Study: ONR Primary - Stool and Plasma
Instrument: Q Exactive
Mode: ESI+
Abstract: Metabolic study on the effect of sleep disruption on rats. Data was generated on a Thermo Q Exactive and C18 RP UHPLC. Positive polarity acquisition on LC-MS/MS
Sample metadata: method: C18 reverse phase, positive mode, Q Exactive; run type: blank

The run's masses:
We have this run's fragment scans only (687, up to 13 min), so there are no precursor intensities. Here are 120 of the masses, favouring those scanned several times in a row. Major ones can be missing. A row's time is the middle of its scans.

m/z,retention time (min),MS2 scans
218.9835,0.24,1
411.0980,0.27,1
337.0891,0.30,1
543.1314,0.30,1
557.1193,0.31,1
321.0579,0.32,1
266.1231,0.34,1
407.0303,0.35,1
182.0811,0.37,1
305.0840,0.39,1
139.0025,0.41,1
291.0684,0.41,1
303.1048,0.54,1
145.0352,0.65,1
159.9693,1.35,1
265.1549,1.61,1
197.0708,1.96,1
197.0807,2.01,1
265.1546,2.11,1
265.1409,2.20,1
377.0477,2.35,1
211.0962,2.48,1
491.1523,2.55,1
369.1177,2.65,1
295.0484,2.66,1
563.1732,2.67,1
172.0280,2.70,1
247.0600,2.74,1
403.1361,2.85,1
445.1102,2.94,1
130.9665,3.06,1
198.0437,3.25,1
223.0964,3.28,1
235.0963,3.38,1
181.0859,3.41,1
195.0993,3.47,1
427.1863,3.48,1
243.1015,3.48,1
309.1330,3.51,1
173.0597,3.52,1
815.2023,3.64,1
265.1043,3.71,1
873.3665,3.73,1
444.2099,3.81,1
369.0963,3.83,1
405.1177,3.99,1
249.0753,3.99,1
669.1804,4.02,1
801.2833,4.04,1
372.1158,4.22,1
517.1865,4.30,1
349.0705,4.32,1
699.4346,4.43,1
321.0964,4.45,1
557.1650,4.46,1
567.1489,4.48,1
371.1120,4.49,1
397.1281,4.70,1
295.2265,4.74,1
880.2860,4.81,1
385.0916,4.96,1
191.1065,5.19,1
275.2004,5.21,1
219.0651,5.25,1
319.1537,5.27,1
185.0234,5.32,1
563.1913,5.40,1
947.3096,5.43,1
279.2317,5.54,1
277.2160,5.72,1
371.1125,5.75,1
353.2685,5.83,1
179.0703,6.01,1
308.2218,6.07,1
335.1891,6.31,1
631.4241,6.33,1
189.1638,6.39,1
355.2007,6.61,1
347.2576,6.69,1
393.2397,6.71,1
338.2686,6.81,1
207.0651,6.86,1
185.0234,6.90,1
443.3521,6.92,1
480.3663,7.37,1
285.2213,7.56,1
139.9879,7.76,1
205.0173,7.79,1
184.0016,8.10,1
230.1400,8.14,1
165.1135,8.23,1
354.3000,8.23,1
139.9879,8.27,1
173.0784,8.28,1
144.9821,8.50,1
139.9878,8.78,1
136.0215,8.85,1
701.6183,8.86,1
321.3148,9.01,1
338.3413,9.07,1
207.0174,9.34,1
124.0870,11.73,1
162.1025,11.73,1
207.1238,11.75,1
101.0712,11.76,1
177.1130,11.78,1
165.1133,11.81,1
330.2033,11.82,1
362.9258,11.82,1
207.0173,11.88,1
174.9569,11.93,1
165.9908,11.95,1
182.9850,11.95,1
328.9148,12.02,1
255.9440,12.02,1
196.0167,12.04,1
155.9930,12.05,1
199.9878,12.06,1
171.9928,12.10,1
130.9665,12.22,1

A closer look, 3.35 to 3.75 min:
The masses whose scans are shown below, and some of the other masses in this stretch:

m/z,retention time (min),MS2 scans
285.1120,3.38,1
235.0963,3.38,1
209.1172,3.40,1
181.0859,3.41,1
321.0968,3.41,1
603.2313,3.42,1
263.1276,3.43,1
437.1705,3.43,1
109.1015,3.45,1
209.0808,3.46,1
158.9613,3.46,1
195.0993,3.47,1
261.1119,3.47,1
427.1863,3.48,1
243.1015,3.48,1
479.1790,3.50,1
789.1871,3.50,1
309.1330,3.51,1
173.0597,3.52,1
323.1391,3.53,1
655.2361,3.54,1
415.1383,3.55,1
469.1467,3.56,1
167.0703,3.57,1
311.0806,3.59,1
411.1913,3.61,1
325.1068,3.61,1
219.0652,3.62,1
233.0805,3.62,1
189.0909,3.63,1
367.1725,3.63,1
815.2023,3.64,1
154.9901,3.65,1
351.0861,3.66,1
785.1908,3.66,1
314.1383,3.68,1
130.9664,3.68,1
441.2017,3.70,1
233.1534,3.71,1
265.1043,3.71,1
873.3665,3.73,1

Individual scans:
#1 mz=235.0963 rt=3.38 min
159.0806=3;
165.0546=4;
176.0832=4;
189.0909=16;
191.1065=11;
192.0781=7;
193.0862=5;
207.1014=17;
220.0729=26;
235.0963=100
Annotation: The ion is C13H15O4+.
Annotated peaks: 235.0963: C13H15O4+ (precursor) | 220.0729: C12H12O4+• | 207.1014: C12H15O3+ (CO lost) | 193.0862: C11H13O3+ (C2H2O lost) | 192.0781: C11H12O3+• | 191.1065: C12H15O2+ (CO2 lost) | 189.0909: C12H13O2+ (CH2O2 lost) | 176.0832: C11H12O2+• | 165.0546: C9H9O3+ (C4H6O lost) | 159.0806: C11H11O+ (C2H4O3 lost)

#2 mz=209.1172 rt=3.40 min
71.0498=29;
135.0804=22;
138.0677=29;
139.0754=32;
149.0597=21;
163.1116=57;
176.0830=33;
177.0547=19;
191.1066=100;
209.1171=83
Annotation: The ion is C12H17O3+.
Annotated peaks: 209.1171: C12H17O3+ (precursor) | 191.1066: C12H15O2+ (H2O lost) | 176.0830: C11H12O2+• | 163.1116: C11H15O+ (CH2O2 lost) | 149.0597: C9H9O2+ (C3H8O lost) | 139.0754: C8H11O2+ (C4H6O lost) | 138.0677: C8H10O2+• | 135.0804: C9H11O+ (C3H6O2 lost) | 71.0498: C4H7O+

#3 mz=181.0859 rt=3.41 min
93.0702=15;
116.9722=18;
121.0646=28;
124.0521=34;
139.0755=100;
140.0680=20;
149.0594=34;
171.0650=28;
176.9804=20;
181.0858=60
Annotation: C10H13O3+; most likely C10H12O3 as [M+H]+. No structure assigned.
Annotated peaks: 181.0858: C10H13O3+ (precursor) | 149.0594: C9H9O2+ (CH4O lost) | 139.0755: C8H11O2+ (C2H2O lost) | 124.0521: C7H8O2+• | 121.0646: C8H9O+ (C2H4O2 lost) | 93.0702: C7H9+ (C3H4O3 lost)

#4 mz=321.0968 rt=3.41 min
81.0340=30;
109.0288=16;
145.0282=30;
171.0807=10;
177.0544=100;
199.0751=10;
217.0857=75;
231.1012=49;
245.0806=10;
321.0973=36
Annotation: The ion is C16H17O7+.
Annotated peaks: 321.0973: C16H17O7+ (precursor) | 245.0806: C14H13O4+ (C2H4O3 lost) | 231.1012: C14H15O3+ (C2H2O4 lost) | 217.0857: C13H13O3+ | 199.0751: C13H11O2+ | 177.0544: C10H9O3+ | 171.0807: C12H11O+ | 145.0282: C9H5O2+ | 109.0288: C6H5O2+ | 81.0340: C5H5O+

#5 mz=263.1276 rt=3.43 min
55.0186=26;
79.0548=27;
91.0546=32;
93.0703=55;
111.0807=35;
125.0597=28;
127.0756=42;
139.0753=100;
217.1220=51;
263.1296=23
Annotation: The ion is C15H19O4+.
Annotated peaks: 263.1296: C15H19O4+ (precursor) | 217.1220: C14H17O2+ (CH2O2 lost) | 139.0753: C8H11O2+ | 127.0756: C7H11O2+ | 125.0597: C7H9O2+ | 111.0807: C7H11O+ | 93.0703: C7H9+ | 91.0546: C7H7+ | 79.0548: C6H7+ | 55.0186: C3H3O+

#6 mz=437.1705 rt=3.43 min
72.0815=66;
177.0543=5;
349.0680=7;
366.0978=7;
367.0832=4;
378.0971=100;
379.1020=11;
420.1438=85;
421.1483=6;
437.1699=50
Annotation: Tentative composition C24H25N2O6+.
Annotated peaks: 437.1699: C24H25N2O6+ (precursor) | 420.1438: C24H22NO6+ (NH3 lost) | 378.0971: C21H16NO6+ (C3H9N lost) | 366.0978: C20H16NO6+ (C4H9N lost) | 177.0543: C10H9O3+ | 72.0815: C4H10N+

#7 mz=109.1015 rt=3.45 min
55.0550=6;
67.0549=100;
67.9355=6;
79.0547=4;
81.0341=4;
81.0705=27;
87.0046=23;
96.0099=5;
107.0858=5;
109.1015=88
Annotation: The ion is C8H13+.
Annotated peaks: 109.1015: C8H13+ (precursor) | 81.0705: C6H9+ (C2H4 lost) | 79.0547: C6H7+ (C2H6 lost) | 67.0549: C5H7+ (C3H6 lost) | 55.0550: C4H7+ (C4H6 lost)

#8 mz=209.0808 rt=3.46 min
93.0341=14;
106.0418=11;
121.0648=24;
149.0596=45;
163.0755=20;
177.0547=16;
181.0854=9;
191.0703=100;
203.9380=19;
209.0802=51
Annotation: C11H13O4+; most likely C11H12O4 as [M+H]+. No structure assigned.
Annotated peaks: 209.0802: C11H13O4+ (precursor) | 191.0703: C11H11O3+ (H2O lost) | 181.0854: C10H13O3+ (CO lost) | 177.0547: C10H9O3+ (CH4O lost) | 163.0755: C10H11O2+ (CH2O2 lost) | 149.0596: C9H9O2+ (C2H4O2 lost) | 121.0648: C8H9O+ (C3H4O3 lost) | 106.0418: C7H6O+• | 93.0341: C6H5O+
Ranked candidates for C11H12O4 [M+H]+: Sinapaldehyde, COc1cc(C=CC=O)cc(OC)c1O: 0.36 | 5-(3,4-Dihydroxybenzyl)-4,5-dihydrofuran-2(3H)-one, O=C1CCC(Cc2ccc(O)c(O)c2)O1: 0.04 | not listed: 0.60

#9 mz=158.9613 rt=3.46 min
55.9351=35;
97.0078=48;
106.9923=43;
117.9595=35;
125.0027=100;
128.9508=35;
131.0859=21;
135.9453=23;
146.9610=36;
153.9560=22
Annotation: Reads as salt cluster ion.

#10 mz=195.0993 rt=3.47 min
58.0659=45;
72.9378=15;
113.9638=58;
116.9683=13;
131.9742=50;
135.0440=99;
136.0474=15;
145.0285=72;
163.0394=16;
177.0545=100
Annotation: Formula: undetermined. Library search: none.

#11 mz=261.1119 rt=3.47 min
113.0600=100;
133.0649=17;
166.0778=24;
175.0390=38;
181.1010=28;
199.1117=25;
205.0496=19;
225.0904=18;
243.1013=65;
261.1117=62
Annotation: The ion is C15H17O4+.
Annotated peaks: 261.1117: C15H17O4+ (precursor) | 243.1013: C15H15O3+ (H2O lost) | 225.0904: C15H13O2+ (2 H2O lost) | 205.0496: C11H9O4+ (C4H8 lost) | 199.1117: C14H15O+ (CH2O3 lost) | 181.1010: C14H13+ (CH4O4 lost) | 175.0390: C10H7O3+ (C5H10O lost) | 166.0778: C13H10+• | 133.0649: C9H9O+ | 113.0600: C6H9O2+

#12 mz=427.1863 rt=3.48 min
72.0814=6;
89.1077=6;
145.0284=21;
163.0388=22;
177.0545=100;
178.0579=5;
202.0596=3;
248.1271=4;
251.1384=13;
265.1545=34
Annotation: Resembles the [M+H]+ spectrum of Diferuloyl putrescine (COc1cc(C=CC(=O)NCCCCNC(=O)C=Cc2ccc(O)c(OC)c2)ccc1O, m/z 441.2020); the precursor differs by -CH2. Likely C23H26N2O6, observed as [M+H]+. Treat the relationship as a lead only.
Annotated peaks: 265.1545: C14H21N2O3+ | 251.1384: C13H19N2O3+ | 177.0545: C10H9O3+ | 163.0388: C9H7O3+ | 145.0284: C9H5O2+

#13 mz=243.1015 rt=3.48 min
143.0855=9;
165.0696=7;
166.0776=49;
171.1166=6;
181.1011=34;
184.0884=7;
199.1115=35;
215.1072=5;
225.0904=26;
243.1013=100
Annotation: The ion is C15H15O3+. Class: Benzene and substituted derivatives.
Annotated peaks: 243.1013: C15H15O3+ (precursor) | 225.0904: C15H13O2+ (H2O lost) | 215.1072: C14H15O2+ (CO lost) | 199.1115: C14H15O+ (CO2 lost) | 184.0884: C13H12O+• | 181.1011: C14H13+ (CH2O3 lost) | 171.1166: C13H15+ (C2O3 lost) | 166.0776: C13H10+• | 165.0696: C13H9+ (C2H6O3 lost) | 143.0855: C11H11+

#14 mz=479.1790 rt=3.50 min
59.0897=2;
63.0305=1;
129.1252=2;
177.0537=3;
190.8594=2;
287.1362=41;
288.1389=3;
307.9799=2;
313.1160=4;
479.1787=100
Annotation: C24H28N2NaO7+; most likely C24H28N2O7 as [M+Na]+. No structure assigned.
Annotated peaks: 479.1787: C24H28N2NaO7+ (precursor) | 313.1160: C15H18N2NaO4+ | 287.1362: C14H20N2NaO3+

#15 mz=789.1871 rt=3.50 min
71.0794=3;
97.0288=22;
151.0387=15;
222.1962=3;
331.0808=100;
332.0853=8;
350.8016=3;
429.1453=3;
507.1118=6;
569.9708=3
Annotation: C36H37O20+; most likely C36H36O20 as [M+H]+. No structure assigned.
Annotated peaks: 331.0808: C17H15O7+ | 151.0387: C8H7O3+ | 97.0288: C5H5O2+

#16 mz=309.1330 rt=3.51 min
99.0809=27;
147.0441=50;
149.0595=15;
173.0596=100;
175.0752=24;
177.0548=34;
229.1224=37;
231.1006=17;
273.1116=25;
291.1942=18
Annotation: C16H21O6+; most likely C16H20O6 as [M+H]+. No structure assigned.
Annotated peaks: 273.1116: C16H17O4+ (2 H2O lost) | 229.1224: C15H17O2+ (CH4O4 lost) | 177.0548: C10H9O3+ | 175.0752: C11H11O2+ | 173.0596: C11H9O2+ | 149.0595: C9H9O2+ | 147.0441: C9H7O2+ | 99.0809: C6H11O+
Ranked candidates for C16H20O6 [M+H]+: 5'-hydroxyasperentin, CC1OC(CC2Cc3cc(O)cc(O)c3C(=O)O2)CCC1O: 0.24 | CC1CCC(O)C(CC2Cc3cc(O)cc(O)c3C(=O)O2)O1: 0.16 | 4'-Hydroxyasperentin, CC1CC(O)CC(CC2Cc3cc(O)cc(O)c3C(=O)O2)O1: 0.10 | CC1CCCC(CC(O)C2OC(=O)c3c(O)cc(O)cc32)O1: 0.04 | not listed: 0.46

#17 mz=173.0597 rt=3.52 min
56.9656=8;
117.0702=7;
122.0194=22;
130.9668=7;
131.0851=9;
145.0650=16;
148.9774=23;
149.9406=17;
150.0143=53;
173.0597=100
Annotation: Tentative composition C11H9O2+. Possibly formed in the source.

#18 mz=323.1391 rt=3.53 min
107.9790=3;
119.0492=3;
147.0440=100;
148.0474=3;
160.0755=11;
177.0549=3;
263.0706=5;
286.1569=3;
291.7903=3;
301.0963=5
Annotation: C19H18N2O3, seen as [M+H]+; assigned to N-(p-Coumaroyl) serotonin, O=C(C=Cc1ccc(O)cc1)NCCc1c[nH]c2ccc(O)cc12. Class: Indoles and derivatives.
Annotated peaks: 263.0706: C17H11O3+ (C2H8N2 lost) | 160.0755: C10H10NO+ (piece *CCc1c[nH]c2ccc(O)cc12) | 147.0440: C9H7O2+ coumaroyl acylium
Ranked candidates for C19H18N2O3 [M+H]+: N-(p-Coumaroyl) serotonin, O=C(C=Cc1ccc(O)cc1)NCCc1c[nH]c2ccc(O)cc12: 0.92 | not listed: 0.08

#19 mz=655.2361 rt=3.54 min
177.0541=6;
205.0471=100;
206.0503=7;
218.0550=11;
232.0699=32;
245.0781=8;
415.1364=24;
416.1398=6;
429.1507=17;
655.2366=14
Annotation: C32H40NaO13+; most likely C32H40O13 as [M+Na]+. No structure assigned.
Annotated peaks: 655.2366: C32H40NaO13+ (precursor) | 415.1364: C20H24NaO8+ | 245.0781: C12H14NaO4+ | 232.0699: C11H13NaO4+• | 218.0550: C10H11NaO4+• | 205.0471: C9H10NaO4+ | 177.0541: C10H9O3+
Ranked candidates for C32H40O13 [M+Na]+: COc1cc(C(O)C(CO)Oc2c(OC)cc(C(O)C(CO)Oc3c(OC)cc(C=CCO)cc3OC)cc2OC)ccc1O (in silico): 0.08 | COc1cc(C(O)C(CO)Oc2c(OC)cc(C=CCO)cc2OC)ccc1OC(CO)C(O)c1cc(OC)c(O)c(OC)c1 (in silico): 0.03 | not listed: 0.89

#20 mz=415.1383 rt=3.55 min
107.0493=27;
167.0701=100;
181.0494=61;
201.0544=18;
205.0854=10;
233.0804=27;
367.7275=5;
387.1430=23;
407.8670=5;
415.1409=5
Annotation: The ion is C22H23O8+.
Annotated peaks: 415.1409: C22H23O8+ (precursor) | 233.0804: C13H13O4+ | 205.0854: C12H13O3+ | 201.0544: C12H9O3+ | 181.0494: C9H9O4+ | 167.0701: C9H11O3+ | 107.0493: C7H7O+
Ranked candidates: COc1cc(C=C(C=O)C(C=O)=Cc2cc(OC)c(O)c(OC)c2)cc(OC)c1O as [M+H]+: 0.19 | C=C(C(=O)c1cc(OC)c(O)c(OC)c1)C(CO)C(=O)c1cc(OC)c(O)c(OC)c1 as [M+H-H2O]+: 0.07 | COc1cc(C2OC(=O)C3C(c4cc(OC)c(O)c(OC)c4)OCC23)cc(OC)c1O as [M+H-H2O]+ (in silico): 0.04 | not listed: 0.70

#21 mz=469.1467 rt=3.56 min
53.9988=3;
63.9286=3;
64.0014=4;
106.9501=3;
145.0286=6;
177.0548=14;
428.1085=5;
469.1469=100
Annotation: Tentative composition C23H26NaO9+. This ion alone may not settle the call.
Annotated peaks: 469.1469: C23H26NaO9+ (precursor) | 428.1085: C20H21NaO9+• | 177.0548: C10H9O3+ | 145.0286: C9H5O2+

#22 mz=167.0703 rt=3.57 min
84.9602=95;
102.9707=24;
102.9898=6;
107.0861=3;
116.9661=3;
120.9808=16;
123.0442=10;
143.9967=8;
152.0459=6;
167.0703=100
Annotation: The ion is C9H11O3+. A better scan would help confirm this. Some main peaks are unassigned, so the spectrum may be mixed.

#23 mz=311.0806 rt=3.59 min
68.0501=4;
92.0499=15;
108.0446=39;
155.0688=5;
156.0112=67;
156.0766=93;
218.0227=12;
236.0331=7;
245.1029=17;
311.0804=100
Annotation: C12H14N4O4S, seen as [M+H]+. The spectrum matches Sulfadimethoxine, COc1cc(NS(=O)(=O)c2ccc(N)cc2)nc(OC)n1 (MSI level 2). The spectrum does not separate it from Sulfadoxine (COc1ncnc(NS(=O)(=O)c2ccc(N)cc2)c1OC).
Annotated peaks: 311.0804: C12H15N4O4S+ (precursor) | 245.1029: C12H13N4O2+ (H2O2S lost) | 218.0227: C6H8N3O4S+ (C6H7N lost) | 156.0766: C6H10N3O2+ | 156.0112: C6H6NO2S+ | 108.0446: C6H6NO+ | 92.0499: C6H6N+

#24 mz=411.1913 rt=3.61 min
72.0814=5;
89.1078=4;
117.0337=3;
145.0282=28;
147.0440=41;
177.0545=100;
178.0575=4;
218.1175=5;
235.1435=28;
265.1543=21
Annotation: Likely COc1cc(C=CC(=O)NCCCCNC(=O)C=Cc2ccc(O)cc2)ccc1O (C23H26N2O5, [M+H]+).
Annotated peaks: 265.1543: C14H21N2O3+ | 235.1435: C13H19N2O2+ (piece *NCCCCNC(=O)C=Cc1ccc(O)cc1) | 218.1175: C13H16NO2+ (piece *CCCCNC(=O)C=Cc1ccc(O)cc1) | 177.0545: C10H9O3+ feruloyl acylium | 147.0440: C9H7O2+ coumaroyl acylium | 145.0282: C9H5O2+ | 89.1078: C4H13N2+ | 72.0814: C4H10N+
Ranked candidates for C23H26N2O5 [M+H]+: COc1cc(C=CC(=O)NCCCCNC(=O)C=Cc2ccc(O)cc2)ccc1O: 0.73 | Coumaroyl feruloylputrescine, COc1cc(C=CC(=O)N(CCCCN)C(=O)C=Cc2ccc(O)cc2)ccc1O: 0.04 | not listed: 0.23

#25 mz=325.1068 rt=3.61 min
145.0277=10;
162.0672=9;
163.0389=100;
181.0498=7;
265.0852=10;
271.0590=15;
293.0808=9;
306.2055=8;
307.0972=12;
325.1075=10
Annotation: The ion is C19H17O5+.
Annotated peaks: 325.1075: C19H17O5+ (precursor) | 307.0972: C19H15O4+ (H2O lost) | 293.0808: C18H13O4+ (CH4O lost) | 265.0852: C17H13O3+ (C2H4O2 lost) | 181.0498: C9H9O4+ | 163.0389: C9H7O3+ | 145.0277: C9H5O2+

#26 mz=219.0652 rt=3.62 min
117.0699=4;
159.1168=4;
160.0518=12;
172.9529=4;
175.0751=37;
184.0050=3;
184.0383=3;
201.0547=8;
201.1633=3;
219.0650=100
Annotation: Tentative composition C12H11O4+. A better scan would help confirm this.
Annotated peaks: 219.0650: C12H11O4+ (precursor) | 201.0547: C12H9O3+ (H2O lost) | 175.0751: C11H11O2+ (CO2 lost) | 160.0518: C10H8O2+• | 117.0699: C9H9+
Ranked candidates: Radicinin, CC=Cc1cc2c(c(=O)o1)C(=O)C(O)C(C)O2 as [M+H-H2O]+: 0.20 | 3,4,9,10-tetrahydropyrano[2,3-f]chromene-2,8-dione, O=C1CCc2c(ccc3c2OC(=O)CC3)O1 as [M+H]+: 0.04 | not listed: 0.76

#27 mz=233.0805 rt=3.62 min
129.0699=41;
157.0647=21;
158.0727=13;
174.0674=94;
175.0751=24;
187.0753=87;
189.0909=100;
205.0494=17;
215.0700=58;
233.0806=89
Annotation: C13H13O4+; most likely C13H12O4 as [M+H]+. No structure assigned.
Annotated peaks: 233.0806: C13H13O4+ (precursor) | 215.0700: C13H11O3+ (H2O lost) | 205.0494: C11H9O4+ (C2H4 lost) | 189.0909: C12H13O2+ (CO2 lost) | 187.0753: C12H11O2+ (CH2O2 lost) | 175.0751: C11H11O2+ (C2H2O2 lost) | 174.0674: C11H10O2+• | 158.0727: C11H10O+• | 157.0647: C11H9O+ (C2H4O3 lost) | 129.0699: C10H9+

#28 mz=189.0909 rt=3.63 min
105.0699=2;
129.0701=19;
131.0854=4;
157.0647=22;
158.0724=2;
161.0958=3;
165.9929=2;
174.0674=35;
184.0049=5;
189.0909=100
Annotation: The ion is C12H13O2+.
Annotated peaks: 189.0909: C12H13O2+ (precursor) | 174.0674: C11H10O2+• | 161.0958: C11H13O+ (CO lost) | 157.0647: C11H9O+ (CH4O lost) | 131.0854: C10H11+ (C2H2O2 lost) | 129.0701: C10H9+ (C2H4O2 lost) | 105.0699: C8H9+ (C4H4O2 lost)

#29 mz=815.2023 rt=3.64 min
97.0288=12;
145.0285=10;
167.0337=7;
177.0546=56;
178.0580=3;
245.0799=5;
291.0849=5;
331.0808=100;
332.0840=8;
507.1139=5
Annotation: COc1cc(-c2cc(=O)c3c(O)cc(OC4OC(C(=O)O)C(O)C(O)C4OC4OC(COC(=O)C=Cc5ccc(O)cc5)C(O)C(O)C4O)cc3o2)cc(OC)c1O or a close isomer (C38H38O20, [M+H]+). Class: Flavonoids.
Annotated peaks: 507.1139: C23H23O13+ | 331.0808: C17H15O7+ | 177.0546: C10H9O3+ | 167.0337: C8H7O4+ | 145.0285: C9H5O2+ | 97.0288: C5H5O2+

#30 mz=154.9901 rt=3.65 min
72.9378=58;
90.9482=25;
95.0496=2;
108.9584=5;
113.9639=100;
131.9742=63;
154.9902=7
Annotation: Reads as inorganic or metal-containing ion.

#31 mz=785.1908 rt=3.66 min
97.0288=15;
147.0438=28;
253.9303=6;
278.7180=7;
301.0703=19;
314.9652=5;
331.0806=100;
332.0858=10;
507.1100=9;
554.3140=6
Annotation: C37H37O19+; most likely C37H36O19 as [M+H]+. No structure assigned. Class: Flavonoids.
Annotated peaks: 331.0806: C17H15O7+ | 301.0703: C16H13O6+ | 147.0438: C9H7O2+ | 97.0288: C5H5O2+

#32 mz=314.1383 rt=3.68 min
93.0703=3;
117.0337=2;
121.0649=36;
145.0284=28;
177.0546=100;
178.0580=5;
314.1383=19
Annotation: Level 2: feruloyltyramine | C18H19NO4 | [M+H]+ | COc1cc(C=CC(O)=NCCc2ccc(O)cc2)ccc1O.
Annotated peaks: 314.1383: C18H20NO4+ (precursor) | 177.0546: C10H9O3+ | 145.0284: C9H5O2+ | 121.0649: C8H9O+ (piece *CCc1ccc(O)cc1) | 117.0337: C8H5O+ | 93.0703: C7H9+

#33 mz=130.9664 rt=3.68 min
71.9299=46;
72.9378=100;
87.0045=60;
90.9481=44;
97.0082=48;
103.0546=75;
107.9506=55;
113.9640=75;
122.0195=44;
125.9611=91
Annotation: Reads as iron adduct ion (FeC2H5NO2+).

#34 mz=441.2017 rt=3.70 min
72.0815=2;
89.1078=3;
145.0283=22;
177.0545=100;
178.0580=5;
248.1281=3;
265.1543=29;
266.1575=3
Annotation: Putatively Diferuloyl putrescine (C24H28N2O6, [M+H]+): N(CCCCNC(=O)C=Cc1ccc(O)c(OC)c1)C(=O)C=Cc1ccc(O)c(OC)c1.
Annotated peaks: 265.1543: C14H21N2O3+ (piece *NCCCCNC(=O)C=Cc1ccc(O)c(OC)c1) | 248.1281: C14H18NO3+ (piece *CCCCNC(=O)C=Cc1ccc(O)c(OC)c1) | 177.0545: C10H9O3+ feruloyl acylium | 145.0283: C9H5O2+

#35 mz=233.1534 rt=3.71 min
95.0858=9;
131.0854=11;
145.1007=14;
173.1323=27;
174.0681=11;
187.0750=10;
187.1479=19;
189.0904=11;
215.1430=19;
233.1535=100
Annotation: The ion is C15H21O2+.
Annotated peaks: 233.1535: C15H21O2+ (precursor) | 215.1430: C15H19O+ (H2O lost) | 189.0904: C12H13O2+ (C3H8 lost) | 187.1479: C14H19+ (CH2O2 lost) | 173.1323: C13H17+ (C2H4O2 lost) | 145.1007: C11H13+ (C4H8O2 lost) | 131.0854: C10H11+ | 95.0858: C7H11+

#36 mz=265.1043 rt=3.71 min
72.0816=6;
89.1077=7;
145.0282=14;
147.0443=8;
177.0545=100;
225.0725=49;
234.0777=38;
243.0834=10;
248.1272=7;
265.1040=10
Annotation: The ion is C12H18NaO5+. This ion alone may not settle the call.
Annotated peaks: 265.1040: C12H18NaO5+ (precursor) | 177.0545: C10H9O3+ | 147.0443: C9H7O2+ | 145.0282: C9H5O2+

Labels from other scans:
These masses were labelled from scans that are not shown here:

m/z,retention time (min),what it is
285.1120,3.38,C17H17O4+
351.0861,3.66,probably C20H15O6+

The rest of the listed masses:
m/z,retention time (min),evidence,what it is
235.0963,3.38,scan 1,C13H15O4+
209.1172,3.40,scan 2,C12H17O3+
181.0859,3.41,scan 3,probably C10H12O3 [M+H]+
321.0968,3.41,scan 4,C16H17O7+
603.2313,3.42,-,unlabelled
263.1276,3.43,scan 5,C15H19O4+
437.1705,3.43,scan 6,tentatively C24H25N2O6+
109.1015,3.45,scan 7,C8H13+
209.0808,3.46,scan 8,probably C11H12O4 [M+H]+
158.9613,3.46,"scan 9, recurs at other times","probably a salt cluster ion (perhaps background, or a peak's tail)"
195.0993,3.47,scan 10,unlabelled
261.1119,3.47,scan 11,C15H17O4+
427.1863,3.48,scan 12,probably C23H26N2O6 [M+H]+
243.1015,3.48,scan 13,C15H15O3+
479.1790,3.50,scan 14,probably C24H28N2O7 [M+Na]+
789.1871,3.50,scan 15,probably C36H36O20 [M+H]+
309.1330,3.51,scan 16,probably C16H20O6 [M+H]+
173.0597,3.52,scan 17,tentatively C11H9O2+
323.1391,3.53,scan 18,"N-(p-Coumaroyl) serotonin, C19H18N2O3 [M+H]+"
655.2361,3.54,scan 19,probably C32H40O13 [M+Na]+
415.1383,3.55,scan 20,C22H23O8+
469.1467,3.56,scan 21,tentatively C23H26NaO9+
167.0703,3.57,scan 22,probably C9H11O3+ (the spectrum may be mixed)
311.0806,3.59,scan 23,"putatively Sulfadimethoxine or an isomer, C12H14N4O4S [M+H]+, often an added standard"
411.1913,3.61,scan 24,"likely COc1cc(C=CC(=O)NCCCCNC(=O)C=Cc2ccc(O)cc2)ccc1O, C23H26N2O5 [M+H]+"
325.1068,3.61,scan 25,C19H17O5+
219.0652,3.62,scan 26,tentatively C12H11O4+
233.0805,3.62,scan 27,probably C13H12O4 [M+H]+
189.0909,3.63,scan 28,C12H13O2+
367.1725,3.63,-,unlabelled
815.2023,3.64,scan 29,"COc1cc(-c2cc(=O)c3c(O)cc(OC4OC(C(=O)O)C(O)C(O)C4OC4OC(COC(=O)C=Cc5ccc(O)cc5)C(O)C(O)C4O)cc3o2)cc(OC)c1O or an isomer, C38H38O20 [M+H]+"
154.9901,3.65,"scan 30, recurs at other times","probably an inorganic or metal-containing ion (perhaps background, or a peak's tail)"
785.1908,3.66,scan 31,probably C37H36O19 [M+H]+
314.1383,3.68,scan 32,"putatively feruloyltyramine, C18H19NO4 [M+H]+"
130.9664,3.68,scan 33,probably an iron adduct ion
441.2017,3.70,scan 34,"putatively Diferuloyl putrescine, C24H28N2O6 [M+H]+"
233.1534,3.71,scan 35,C15H21O2+
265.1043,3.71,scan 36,probably C12H18NaO5+
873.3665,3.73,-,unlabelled